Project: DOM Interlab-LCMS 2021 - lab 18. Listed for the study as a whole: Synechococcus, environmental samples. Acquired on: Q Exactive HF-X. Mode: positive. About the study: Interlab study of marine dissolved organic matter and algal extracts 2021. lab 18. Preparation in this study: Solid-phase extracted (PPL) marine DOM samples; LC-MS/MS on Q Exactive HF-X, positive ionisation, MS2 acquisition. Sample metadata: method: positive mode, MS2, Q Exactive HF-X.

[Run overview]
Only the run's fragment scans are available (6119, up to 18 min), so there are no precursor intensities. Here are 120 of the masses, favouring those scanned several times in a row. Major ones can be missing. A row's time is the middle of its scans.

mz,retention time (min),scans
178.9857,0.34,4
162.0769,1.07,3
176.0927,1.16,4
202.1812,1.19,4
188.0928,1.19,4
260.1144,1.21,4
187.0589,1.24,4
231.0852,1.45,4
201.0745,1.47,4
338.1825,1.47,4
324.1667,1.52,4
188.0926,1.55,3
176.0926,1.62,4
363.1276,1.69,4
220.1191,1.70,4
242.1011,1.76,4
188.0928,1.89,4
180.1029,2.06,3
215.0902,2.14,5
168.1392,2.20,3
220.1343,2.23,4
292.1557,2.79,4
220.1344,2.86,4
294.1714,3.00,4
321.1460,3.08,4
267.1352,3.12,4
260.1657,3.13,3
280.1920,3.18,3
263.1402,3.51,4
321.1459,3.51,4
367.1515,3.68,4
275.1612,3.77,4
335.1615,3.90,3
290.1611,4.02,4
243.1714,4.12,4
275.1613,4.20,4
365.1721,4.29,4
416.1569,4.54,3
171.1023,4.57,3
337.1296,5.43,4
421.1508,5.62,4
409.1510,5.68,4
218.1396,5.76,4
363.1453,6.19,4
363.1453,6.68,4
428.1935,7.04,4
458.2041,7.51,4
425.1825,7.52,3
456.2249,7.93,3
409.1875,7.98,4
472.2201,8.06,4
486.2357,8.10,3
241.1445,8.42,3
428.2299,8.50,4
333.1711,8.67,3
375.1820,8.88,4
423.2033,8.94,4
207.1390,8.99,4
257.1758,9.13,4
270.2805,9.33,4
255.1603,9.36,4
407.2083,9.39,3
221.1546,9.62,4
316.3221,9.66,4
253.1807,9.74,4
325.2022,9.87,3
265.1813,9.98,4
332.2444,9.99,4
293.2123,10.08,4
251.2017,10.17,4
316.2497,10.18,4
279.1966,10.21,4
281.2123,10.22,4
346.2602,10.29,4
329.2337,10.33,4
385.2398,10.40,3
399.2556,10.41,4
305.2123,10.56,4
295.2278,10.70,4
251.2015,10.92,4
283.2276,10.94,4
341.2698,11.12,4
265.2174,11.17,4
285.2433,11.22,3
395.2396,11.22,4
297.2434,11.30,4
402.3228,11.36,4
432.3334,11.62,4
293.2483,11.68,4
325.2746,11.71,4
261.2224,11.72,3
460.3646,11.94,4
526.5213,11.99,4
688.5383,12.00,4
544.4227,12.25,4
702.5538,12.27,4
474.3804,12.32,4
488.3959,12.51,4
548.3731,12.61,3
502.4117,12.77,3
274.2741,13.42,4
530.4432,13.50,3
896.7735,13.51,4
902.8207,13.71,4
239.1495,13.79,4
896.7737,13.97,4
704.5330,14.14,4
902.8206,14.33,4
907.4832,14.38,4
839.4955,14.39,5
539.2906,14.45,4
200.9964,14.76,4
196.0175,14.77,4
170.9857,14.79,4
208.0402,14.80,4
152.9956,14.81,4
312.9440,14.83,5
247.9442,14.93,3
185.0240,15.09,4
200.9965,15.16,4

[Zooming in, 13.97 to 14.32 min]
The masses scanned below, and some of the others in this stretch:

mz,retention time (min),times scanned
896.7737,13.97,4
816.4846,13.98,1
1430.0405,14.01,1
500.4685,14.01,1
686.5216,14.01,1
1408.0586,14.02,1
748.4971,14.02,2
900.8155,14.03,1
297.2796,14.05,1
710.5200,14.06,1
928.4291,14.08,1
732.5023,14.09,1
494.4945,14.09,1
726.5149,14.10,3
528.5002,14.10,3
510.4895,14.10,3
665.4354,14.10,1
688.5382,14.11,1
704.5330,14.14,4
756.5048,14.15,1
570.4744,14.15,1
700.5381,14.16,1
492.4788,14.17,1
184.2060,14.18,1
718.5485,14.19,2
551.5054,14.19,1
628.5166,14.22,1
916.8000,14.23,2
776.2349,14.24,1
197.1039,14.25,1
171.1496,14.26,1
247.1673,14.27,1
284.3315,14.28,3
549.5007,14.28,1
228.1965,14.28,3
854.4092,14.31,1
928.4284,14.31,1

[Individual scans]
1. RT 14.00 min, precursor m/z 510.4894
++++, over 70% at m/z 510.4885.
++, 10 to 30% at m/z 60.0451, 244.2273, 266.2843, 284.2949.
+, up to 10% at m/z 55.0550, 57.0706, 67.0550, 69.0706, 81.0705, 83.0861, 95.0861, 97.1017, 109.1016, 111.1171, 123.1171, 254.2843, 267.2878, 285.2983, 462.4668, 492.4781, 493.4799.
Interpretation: Composition C32H64NO3+; not identified further. Estimated probability 1.00. Class: Sphingolipids.
Peak assignments: 55.0550 = C4H7+ | 57.0706 = C4H9+ | 60.0451 = C2H6NO+ | 67.0550 = C5H7+ | 69.0706 = C5H9+ | 81.0705 = C6H9+ | 83.0861 = C6H11+ | 95.0861 = C7H11+ | 97.1017 = C7H13+ | 109.1016 = C8H13+ | 111.1171 = C8H15+ | 123.1171 = C9H15+ | 244.2273 = C14H30NO2+ | 254.2843 = C17H36N+ | 266.2843 = C18H36N+ | 284.2949 = C18H38NO+ | 462.4668 = C31H60NO+ | 492.4781 = C32H62NO2+ | 510.4885 = C32H64NO3+ precursor

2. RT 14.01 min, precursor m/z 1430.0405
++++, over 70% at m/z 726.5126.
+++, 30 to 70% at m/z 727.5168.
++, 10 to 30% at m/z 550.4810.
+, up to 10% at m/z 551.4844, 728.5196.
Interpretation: Best ion formula, uncertain: C76H146N2NaO20+. This ion alone may not settle the call. Much of the strong signal is not assigned to this ion.

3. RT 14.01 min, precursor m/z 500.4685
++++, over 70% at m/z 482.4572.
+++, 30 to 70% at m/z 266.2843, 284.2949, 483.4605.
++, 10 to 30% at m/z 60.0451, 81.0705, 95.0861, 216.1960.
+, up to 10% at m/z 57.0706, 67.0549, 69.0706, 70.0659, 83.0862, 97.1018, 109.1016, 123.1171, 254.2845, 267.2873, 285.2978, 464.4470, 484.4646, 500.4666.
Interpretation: Likely formula C30H61NO4 ([M+H]+, ion C30H62NO4+). Estimated probability 0.97. Class: Sphingolipids.
Peak assignments: 60.0451 = C2H6NO+ | 67.0549 = C5H7+ | 69.0706 = C5H9+ | 81.0705 = C6H9+ | 83.0862 = C6H11+ | 95.0861 = C7H11+ | 97.1018 = C7H13+ | 109.1016 = C8H13+ | 123.1171 = C9H15+ | 216.1960 = C12H26NO2+ | 254.2845 = C17H36N+ | 266.2843 = C18H36N+ | 284.2949 = C18H38NO+ | 464.4470 = C30H58NO2+ | 482.4572 = C30H60NO3+ | 500.4666 = C30H62NO4+ precursor

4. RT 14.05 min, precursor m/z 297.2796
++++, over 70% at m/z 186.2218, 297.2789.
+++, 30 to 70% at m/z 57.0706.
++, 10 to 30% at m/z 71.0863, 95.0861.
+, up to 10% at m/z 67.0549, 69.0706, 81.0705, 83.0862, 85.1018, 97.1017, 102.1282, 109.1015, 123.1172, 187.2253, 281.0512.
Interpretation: Likely formula C19H36O2 ([M+H]+, ion C19H37O2+).

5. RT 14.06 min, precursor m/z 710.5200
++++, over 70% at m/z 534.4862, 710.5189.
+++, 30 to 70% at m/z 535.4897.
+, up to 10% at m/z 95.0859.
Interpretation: [M+Na]+ of C38H73NO9; a weak lead is alpha-glucuronyl ceramide, CCCCCCCCCCCCCCCC(O)C(COC1OC(C(=O)O)C(O)C(O)C1O)NC(=O)CCCCCCCCCCCCC or something close to it. Estimated probability 0.70. Class: Sphingolipids. This ion alone may not settle the call.
Peak assignments: 534.4862 = C32H65NNaO3+ | 710.5189 = C38H73NNaO9+ precursor

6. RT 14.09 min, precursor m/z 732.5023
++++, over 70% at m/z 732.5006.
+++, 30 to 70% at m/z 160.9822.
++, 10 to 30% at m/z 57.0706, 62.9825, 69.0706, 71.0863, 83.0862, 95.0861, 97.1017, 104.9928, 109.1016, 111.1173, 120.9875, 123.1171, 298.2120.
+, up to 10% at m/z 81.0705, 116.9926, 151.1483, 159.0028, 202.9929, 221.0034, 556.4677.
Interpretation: Elutes with scan 5, and together they fit one molecule, C38H73NO9, as [M+Na]+ there and [M+2Na-H]+ here. Going by this scan only: Mass differences fit C6H8O6 to 556.4677. Small ions: 151.1483 C11H19+, 123.1171 C9H15+, 111.1173 C8H15+, 109.1016 C8H13+, 97.1017 C7H13+, 95.0861 C7H11+, 83.0862 C6H11+, 81.0705 C6H9+, 71.0863 C5H11+, 69.0706 C5H9+, 57.0706 C4H9+.

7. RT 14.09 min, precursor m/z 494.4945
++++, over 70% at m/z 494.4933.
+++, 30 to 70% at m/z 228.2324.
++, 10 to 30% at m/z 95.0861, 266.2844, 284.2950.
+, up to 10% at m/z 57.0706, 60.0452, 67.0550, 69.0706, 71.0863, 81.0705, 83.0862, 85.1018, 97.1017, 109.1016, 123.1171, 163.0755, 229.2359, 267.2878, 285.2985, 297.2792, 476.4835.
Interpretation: Composition C32H64NO2+; not identified further. Possibly formed in the source. Estimated probability 1.00.
Peak assignments: 57.0706 = C4H9+ | 60.0452 = C2H6NO+ | 67.0550 = C5H7+ | 69.0706 = C5H9+ | 71.0863 = C5H11+ | 81.0705 = C6H9+ | 83.0862 = C6H11+ | 85.1018 = C6H13+ | 95.0861 = C7H11+ | 97.1017 = C7H13+ | 109.1016 = C8H13+ | 123.1171 = C9H15+ | 228.2324 = C14H30NO+ | 266.2844 = C18H36N+ | 284.2950 = C18H38NO+ | 297.2792 = C19H37O2+ | 476.4835 = C32H62NO+ | 494.4933 = C32H64NO2+ precursor

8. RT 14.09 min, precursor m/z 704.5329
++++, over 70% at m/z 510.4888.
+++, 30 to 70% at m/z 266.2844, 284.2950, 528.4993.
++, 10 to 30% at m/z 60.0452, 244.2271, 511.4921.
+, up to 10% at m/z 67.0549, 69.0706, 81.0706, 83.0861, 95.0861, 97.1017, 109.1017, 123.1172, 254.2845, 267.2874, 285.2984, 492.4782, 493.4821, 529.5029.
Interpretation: [M+H]+ of C38H73NO10; a weak lead is Alpha-Galactouronosylceramide II, CCCCCCCCCCCCCCCC(O)C(COC1OC(C(=O)O)C(O)C(O)C1O)NC(=O)C(O)CCCCCCCCCCCC or something close to it. Estimated probability 0.68. Class: Sphingolipids.
Peak assignments: 60.0452 = C2H6NO+ | 69.0706 = C5H9+ | 81.0706 = C6H9+ | 83.0861 = C6H11+ | 95.0861 = C7H11+ | 97.1017 = C7H13+ | 109.1017 = C8H13+ | 244.2271 = C14H30NO2+ | 254.2845 = C17H36N+ | 266.2844 = C18H36N+ | 284.2950 = C18H38NO+ | 492.4782 = C32H62NO2+ | 510.4888 = C32H64NO3+ | 528.4993 = C32H66NO4+

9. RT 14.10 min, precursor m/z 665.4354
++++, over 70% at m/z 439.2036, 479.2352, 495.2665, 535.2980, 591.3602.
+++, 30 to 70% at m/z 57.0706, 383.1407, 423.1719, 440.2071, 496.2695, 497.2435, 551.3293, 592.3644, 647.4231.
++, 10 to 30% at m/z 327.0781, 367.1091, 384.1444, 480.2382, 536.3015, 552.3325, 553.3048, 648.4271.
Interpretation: Mass differences fit H2O to 647.4231. Small ions: 57.0706 C4H9+.

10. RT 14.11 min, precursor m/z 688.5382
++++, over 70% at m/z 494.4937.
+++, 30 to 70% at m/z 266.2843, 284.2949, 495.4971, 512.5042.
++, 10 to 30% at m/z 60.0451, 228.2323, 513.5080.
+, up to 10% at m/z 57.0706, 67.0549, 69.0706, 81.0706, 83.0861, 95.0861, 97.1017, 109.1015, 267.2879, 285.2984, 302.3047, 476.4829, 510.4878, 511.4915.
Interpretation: Elutes with scan 5, and together they fit one molecule, C38H73NO9, as [M+Na]+ there and [M+H]+ here. Likely alpha-glucuronyl ceramide, CCCCCCCCCCCCCCCC(O)C(COC1OC(C(=O)O)C(O)C(O)C1O)NC(=O)CCCCCCCCCCCCC or a close isomer (C38H73NO9, [M+H]+). Estimated probability 0.73. Class: Sphingolipids.
Peak assignments: 57.0706 = C4H9+ | 60.0451 = C2H6NO+ | 67.0549 = C5H7+ | 69.0706 = C5H9+ | 81.0706 = C6H9+ | 83.0861 = C6H11+ | 95.0861 = C7H11+ | 97.1017 = C7H13+ | 109.1015 = C8H13+ | 228.2323 = C14H30NO+ | 266.2843 = C18H36N+ | 284.2949 = C18H38NO+ | 302.3047 = C18H40NO2+ | 476.4829 = C32H62NO+ | 494.4937 = C32H64NO2+ | 511.4915 = C36H63O+ | 512.5042 = C32H66NO3+

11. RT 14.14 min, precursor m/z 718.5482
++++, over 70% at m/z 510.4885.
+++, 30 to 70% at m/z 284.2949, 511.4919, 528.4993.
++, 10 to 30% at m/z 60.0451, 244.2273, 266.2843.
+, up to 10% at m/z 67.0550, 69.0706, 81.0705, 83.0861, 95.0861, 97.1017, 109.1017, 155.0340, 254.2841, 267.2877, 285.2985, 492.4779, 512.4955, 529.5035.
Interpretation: Likely formula C39H75NO10 ([M+H]+, ion C39H76NO10+). Estimated probability 0.92. Class: Sphingolipids.
Structure candidates for C39H75NO10 [M+H]+, most likely first: CCCCCCCCCCCCCCCC(O)C(COC1OC(C(=O)OC)C(O)C(O)C1O)NC(=O)C(O)CCCCCCCCCCCC, p=0.16 | not listed, p=0.84
Peak assignments: 60.0451 = C2H6NO+ | 67.0550 = C5H7+ | 69.0706 = C5H9+ | 81.0705 = C6H9+ | 83.0861 = C6H11+ | 95.0861 = C7H11+ | 97.1017 = C7H13+ | 109.1017 = C8H13+ | 244.2273 = C14H30NO2+ | 254.2841 = C17H36N+ | 266.2843 = C18H36N+ | 284.2949 = C18H38NO+ | 492.4779 = C32H62NO2+ | 510.4885 = C32H64NO3+ | 528.4993 = C32H66NO4+

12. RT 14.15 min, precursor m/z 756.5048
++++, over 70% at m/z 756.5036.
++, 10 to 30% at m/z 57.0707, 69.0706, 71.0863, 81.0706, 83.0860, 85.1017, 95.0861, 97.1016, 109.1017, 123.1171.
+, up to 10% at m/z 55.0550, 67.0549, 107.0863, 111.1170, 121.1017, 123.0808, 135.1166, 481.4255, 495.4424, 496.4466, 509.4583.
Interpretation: Comes out with scan 11, and together they fit one molecule, C39H75NO10, as [M+H]+ there and [M+K]+ here. That would make the ion C39H75KNO10+.
Peak assignments: 55.0550 = C4H7+ | 57.0707 = C4H9+ | 67.0549 = C5H7+ | 69.0706 = C5H9+ | 71.0863 = C5H11+ | 81.0706 = C6H9+ | 83.0860 = C6H11+ | 85.1017 = C6H13+ | 95.0861 = C7H11+ | 97.1016 = C7H13+ | 107.0863 = C8H11+ | 109.1017 = C8H13+ | 111.1170 = C8H15+ | 121.1017 = C9H13+ | 123.0808 = C8H11O+ | 123.1171 = C9H15+ | 135.1166 = C10H15+ | 481.4255 = C30H57O4+ | 495.4424 = C31H59O4+ | 509.4583 = C32H61O4+ | 756.5036 = C39H75KNO10+ precursor

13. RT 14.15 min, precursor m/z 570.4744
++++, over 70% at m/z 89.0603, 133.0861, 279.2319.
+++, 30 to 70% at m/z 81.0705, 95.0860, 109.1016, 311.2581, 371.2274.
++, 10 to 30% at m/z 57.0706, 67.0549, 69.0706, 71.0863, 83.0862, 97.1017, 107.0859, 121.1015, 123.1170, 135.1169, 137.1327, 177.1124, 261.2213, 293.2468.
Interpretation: Small ions: 137.1327 C10H17+, 135.1169 C10H15+, 123.1170 C9H15+, 121.1015 C9H13+, 109.1016 C8H13+, 107.0859 C8H11+, 97.1017 C7H13+, 95.0860 C7H11+, 89.0603 C4H9O2+, 83.0862 C6H11+, 81.0705 C6H9+, 71.0863 C5H11+, 69.0706 C5H9+, 67.0549 C5H7+, 57.0706 C4H9+. Commonly read as 89.0603 (polyethylene glycol unit), though other structures fit.

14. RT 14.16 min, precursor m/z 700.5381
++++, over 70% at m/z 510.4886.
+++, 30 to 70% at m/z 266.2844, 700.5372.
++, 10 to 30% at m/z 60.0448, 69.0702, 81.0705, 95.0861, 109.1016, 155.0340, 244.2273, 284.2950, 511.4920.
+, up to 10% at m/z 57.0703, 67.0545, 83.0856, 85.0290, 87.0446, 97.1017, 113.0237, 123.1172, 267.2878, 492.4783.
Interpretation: Comes out with scan 11, and together they fit one molecule, C39H75NO10, as [M+H]+ there and [M+H-H2O]+ here. So this ion is probably C39H74NO9+.
Peak assignments: 57.0703 = C4H9+ | 60.0448 = C2H6NO+ | 67.0545 = C5H7+ | 69.0702 = C5H9+ | 81.0705 = C6H9+ | 83.0856 = C6H11+ | 85.0290 = C4H5O2+ | 87.0446 = C4H7O2+ | 95.0861 = C7H11+ | 97.1017 = C7H13+ | 109.1016 = C8H13+ | 113.0237 = C5H5O3+ | 123.1172 = C9H15+ | 155.0340 = C7H7O4+ | 244.2273 = C14H30NO2+ | 266.2844 = C18H36N+ | 284.2950 = C18H38NO+ | 492.4783 = C32H62NO2+ | 510.4886 = C32H64NO3+ | 700.5372 = C39H74NO9+ precursor

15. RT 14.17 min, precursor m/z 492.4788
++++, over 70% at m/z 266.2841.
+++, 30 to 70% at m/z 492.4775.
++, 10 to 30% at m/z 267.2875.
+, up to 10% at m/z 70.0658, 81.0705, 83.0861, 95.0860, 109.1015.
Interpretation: Composition C32H62NO2+; not identified further. Estimated probability 0.98.
Peak assignments: 70.0658 = C4H8N+ | 81.0705 = C6H9+ | 95.0860 = C7H11+ | 266.2841 = C18H36N+ | 492.4775 = C32H62NO2+ precursor

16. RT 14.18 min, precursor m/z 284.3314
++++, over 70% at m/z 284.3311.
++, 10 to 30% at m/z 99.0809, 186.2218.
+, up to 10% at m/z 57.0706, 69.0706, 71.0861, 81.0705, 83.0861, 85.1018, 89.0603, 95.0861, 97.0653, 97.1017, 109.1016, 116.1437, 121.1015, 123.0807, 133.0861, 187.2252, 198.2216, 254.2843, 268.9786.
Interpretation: Best ion formula, uncertain: C19H42N+.

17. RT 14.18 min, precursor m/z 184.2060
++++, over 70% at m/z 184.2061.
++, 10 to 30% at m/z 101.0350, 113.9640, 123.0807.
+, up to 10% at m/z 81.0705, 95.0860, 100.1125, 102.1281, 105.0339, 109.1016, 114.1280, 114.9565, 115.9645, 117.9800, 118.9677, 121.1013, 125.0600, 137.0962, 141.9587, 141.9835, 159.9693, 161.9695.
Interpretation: Best ion formula, uncertain: C12H26N+.

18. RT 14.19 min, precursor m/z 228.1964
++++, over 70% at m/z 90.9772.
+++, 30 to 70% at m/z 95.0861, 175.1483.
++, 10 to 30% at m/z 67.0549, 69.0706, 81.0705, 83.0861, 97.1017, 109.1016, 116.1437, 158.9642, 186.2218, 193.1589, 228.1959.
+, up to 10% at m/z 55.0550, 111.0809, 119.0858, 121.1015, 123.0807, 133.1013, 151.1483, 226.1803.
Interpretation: Composition C13H26NO2+; not identified further. Estimated probability 0.99.
Peak assignments: 55.0550 = C4H7+ | 67.0549 = C5H7+ | 69.0706 = C5H9+ | 81.0705 = C6H9+ | 83.0861 = C6H11+ | 95.0861 = C7H11+ | 97.1017 = C7H13+ | 109.1016 = C8H13+ | 111.0809 = C7H11O+ | 116.1437 = C7H18N+ | 119.0858 = C9H11+ | 121.1015 = C9H13+ | 123.0807 = C8H11O+ | 133.1013 = C10H13+ | 151.1483 = C11H19+ | 175.1483 = C13H19+ | 193.1589 = C13H21O+ | 228.1959 = C13H26NO2+ precursor

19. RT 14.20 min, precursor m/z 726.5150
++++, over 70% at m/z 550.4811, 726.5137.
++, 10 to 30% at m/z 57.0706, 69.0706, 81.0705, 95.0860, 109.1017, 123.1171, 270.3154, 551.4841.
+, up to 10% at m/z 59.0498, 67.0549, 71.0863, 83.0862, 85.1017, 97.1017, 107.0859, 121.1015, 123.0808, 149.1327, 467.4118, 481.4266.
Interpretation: Appears at about the same time as scan 8, and together they fit one molecule, C38H73NO10, as [M+H]+ there and [M+Na]+ here. That would make the ion C38H73NNaO10+.
Structure candidates for C38H73NO10 [M+Na]+, most likely first: Alpha-Galactouronosylceramide II, CCCCCCCCCCCCCCCC(O)C(COC1OC(C(=O)O)C(O)C(O)C1O)NC(=O)C(O)CCCCCCCCCCCC, p=0.24 | CCCCCCCCCCCCCCC(O)C(O)C(COC1OC(C(=O)O)C(O)C(O)C1O)NC(=O)CCCCCCCCCCCCC (in silico), p=0.05 | not listed, p=0.71
Peak assignments: 57.0706 = C4H9+ | 59.0498 = C3H7O+ | 67.0549 = C5H7+ | 69.0706 = C5H9+ | 71.0863 = C5H11+ | 81.0705 = C6H9+ | 83.0862 = C6H11+ | 85.1017 = C6H13+ | 95.0860 = C7H11+ | 97.1017 = C7H13+ | 107.0859 = C8H11+ | 109.1017 = C8H13+ | 121.1015 = C9H13+ | 123.0808 = C8H11O+ | 123.1171 = C9H15+ | 149.1327 = C11H17+ | 270.3154 = C18H40N+ | 467.4118 = C29H55O4+ | 550.4811 = C32H65NNaO4+ | 726.5137 = C38H73NNaO10+ precursor

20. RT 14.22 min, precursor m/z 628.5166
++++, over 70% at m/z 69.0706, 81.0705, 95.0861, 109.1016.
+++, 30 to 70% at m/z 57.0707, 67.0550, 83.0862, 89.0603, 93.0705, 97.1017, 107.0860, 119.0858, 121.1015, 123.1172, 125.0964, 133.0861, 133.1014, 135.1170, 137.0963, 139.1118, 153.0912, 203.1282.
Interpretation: Small ions: 135.1170 C10H15+, 133.1014 C10H13+, 123.1172 C9H15+, 121.1015 C9H13+, 119.0858 C9H11+, 109.1016 C8H13+, 107.0860 C8H11+, 97.1017 C7H13+, 95.0861 C7H11+, 93.0705 C7H9+, 89.0603 C4H9O2+, 83.0862 C6H11+, 81.0705 C6H9+, 69.0706 C5H9+, 67.0550 C5H7+, 57.0707 C4H9+. Commonly read as 89.0603 (polyethylene glycol unit), though other structures fit.

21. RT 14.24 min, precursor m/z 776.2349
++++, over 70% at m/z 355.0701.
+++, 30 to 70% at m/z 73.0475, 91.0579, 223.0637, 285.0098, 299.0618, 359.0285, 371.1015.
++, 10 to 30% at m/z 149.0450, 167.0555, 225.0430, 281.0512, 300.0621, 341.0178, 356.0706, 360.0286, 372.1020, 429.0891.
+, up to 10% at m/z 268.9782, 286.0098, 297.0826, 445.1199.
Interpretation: No confident match or formula.

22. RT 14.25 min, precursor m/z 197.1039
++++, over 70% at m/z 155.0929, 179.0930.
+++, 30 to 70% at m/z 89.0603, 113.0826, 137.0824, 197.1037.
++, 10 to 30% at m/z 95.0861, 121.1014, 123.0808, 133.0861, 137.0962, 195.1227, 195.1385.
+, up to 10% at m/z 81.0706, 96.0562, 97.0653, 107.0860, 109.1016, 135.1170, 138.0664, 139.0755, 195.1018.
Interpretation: Likely formula C8H12N4O2 ([M+H]+, ion C8H13N4O2+). Estimated probability 0.96.
Peak assignments: 81.0706 = C6H9+ | 96.0562 = C4H6N3+ | 97.0653 = C6H9O+ | 113.0826 = C4H9N4+ | 137.0824 = C6H9N4+ | 138.0664 = C6H8N3O+ | 155.0929 = C6H11N4O+ | 179.0930 = C8H11N4O+ | 197.1037 = C8H13N4O2+ precursor

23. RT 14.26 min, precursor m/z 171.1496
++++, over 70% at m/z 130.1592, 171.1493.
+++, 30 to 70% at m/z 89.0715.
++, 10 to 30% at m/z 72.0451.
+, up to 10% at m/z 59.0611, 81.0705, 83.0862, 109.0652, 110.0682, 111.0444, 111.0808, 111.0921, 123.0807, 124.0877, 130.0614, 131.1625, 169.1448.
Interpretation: Likely formula C9H18N2O ([M+H]+, ion C9H19N2O+).

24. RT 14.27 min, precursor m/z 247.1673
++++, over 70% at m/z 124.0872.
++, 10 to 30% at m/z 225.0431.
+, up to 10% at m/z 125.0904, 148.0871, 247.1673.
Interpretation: Best ion formula, uncertain: C12H19N6+. This spectrum alone may not be enough to confirm it. Estimated probability 0.67.
Peak assignments: 124.0872 = C6H10N3+ | 247.1673 = C12H19N6+ precursor

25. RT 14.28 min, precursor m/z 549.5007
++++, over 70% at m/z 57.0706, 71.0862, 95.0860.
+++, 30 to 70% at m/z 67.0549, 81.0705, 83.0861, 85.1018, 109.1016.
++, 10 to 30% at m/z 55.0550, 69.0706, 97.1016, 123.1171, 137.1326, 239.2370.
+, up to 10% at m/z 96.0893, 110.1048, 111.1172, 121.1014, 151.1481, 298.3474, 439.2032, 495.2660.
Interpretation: Small ions: 151.1481 C11H19+, 137.1326 C10H17+, 123.1171 C9H15+, 111.1172 C8H15+, 109.1016 C8H13+, 97.1016 C7H13+, 95.0860 C7H11+, 85.1018 C6H13+, 83.0861 C6H11+, 81.0705 C6H9+, 71.0862 C5H11+, 69.0706 C5H9+, 67.0549 C5H7+, 57.0706 C4H9+, 55.0550 C4H7+.

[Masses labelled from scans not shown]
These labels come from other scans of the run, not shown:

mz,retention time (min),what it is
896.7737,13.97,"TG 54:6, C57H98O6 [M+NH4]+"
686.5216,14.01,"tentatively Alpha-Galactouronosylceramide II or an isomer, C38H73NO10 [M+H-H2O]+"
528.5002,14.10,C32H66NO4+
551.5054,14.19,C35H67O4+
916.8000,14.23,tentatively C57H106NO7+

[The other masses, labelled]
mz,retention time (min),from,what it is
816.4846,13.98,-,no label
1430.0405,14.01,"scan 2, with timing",probably [2M+Na]+ of the molecule that gives 686.5216 (tentatively Alpha-Galactouronosylceramide II or an isomer)
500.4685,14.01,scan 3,probably C30H61NO4 [M+H]+
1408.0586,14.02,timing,probably [2M+H]+ of the molecule that gives 686.5216 (tentatively Alpha-Galactouronosylceramide II or an isomer)
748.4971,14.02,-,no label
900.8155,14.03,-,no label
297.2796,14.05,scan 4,probably C19H36O2 [M+H]+
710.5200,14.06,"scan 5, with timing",probably [M+Na]+ of the molecule that gives 688.5382 (likely alpha-glucuronyl ceramide or an isomer)
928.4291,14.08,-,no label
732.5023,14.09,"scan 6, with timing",probably [M+2Na-H]+ of the molecule that gives 688.5382 (likely alpha-glucuronyl ceramide or an isomer)
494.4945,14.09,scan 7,C32H64NO2+
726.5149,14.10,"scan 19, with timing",probably [M+Na]+ of the molecule that gives 704.5330 (tentatively Alpha-Galactouronosylceramide II or an isomer)
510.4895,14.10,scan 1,C32H64NO3+
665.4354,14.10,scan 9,no label
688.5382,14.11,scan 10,"likely alpha-glucuronyl ceramide or an isomer, C38H73NO9 [M+H]+"
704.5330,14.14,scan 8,"tentatively Alpha-Galactouronosylceramide II or an isomer, C38H73NO10 [M+H]+"
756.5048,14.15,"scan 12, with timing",probably [M+K]+ of the molecule that gives 718.5485 (C39H75NO10)
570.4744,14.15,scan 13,no label
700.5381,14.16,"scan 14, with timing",probably [M+H-H2O]+ of the molecule that gives 718.5485 (C39H75NO10)
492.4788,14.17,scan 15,C32H62NO2+
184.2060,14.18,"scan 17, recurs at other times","tentatively C12H26N+ (perhaps background, or a peak's tail)"
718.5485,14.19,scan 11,probably C39H75NO10 [M+H]+
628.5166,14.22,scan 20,no label
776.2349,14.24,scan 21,no label
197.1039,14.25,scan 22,probably C8H12N4O2 [M+H]+
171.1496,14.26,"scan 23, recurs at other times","probably C9H18N2O [M+H]+ (perhaps background, or a peak's tail)"
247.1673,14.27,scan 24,tentatively C12H19N6+
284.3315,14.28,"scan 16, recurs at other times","tentatively C19H42N+ (perhaps background, or a peak's tail)"
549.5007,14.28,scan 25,no label
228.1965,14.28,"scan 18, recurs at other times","C13H26NO2+ (perhaps background, or a peak's tail)"
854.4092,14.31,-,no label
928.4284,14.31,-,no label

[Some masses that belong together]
- At 14.01 min, 3 masses probably come from one molecule, tentatively Alpha-Galactouronosylceramide II or an isomer (C38H73NO10): 686.5216 [M+H-H2O]+, 1408.0586 [2M+H]+ and 1430.0405 [2M+Na]+.
- At 14.11 min, 3 masses probably come from one molecule, likely alpha-glucuronyl ceramide or an isomer (C38H73NO9): 688.5382 [M+H]+, 710.5200 [M+Na]+ and 732.5023 [M+2Na-H]+.
- At 14.14 min, 2 masses probably come from one molecule, tentatively Alpha-Galactouronosylceramide II or an isomer (C38H73NO10): 704.5330 [M+H]+ and 726.5149 [M+Na]+.
- At 14.19 min, 3 masses probably come from one molecule, C39H75NO10: 718.5485 [M+H]+, 756.5048 [M+K]+ and 700.5381 [M+H-H2O]+.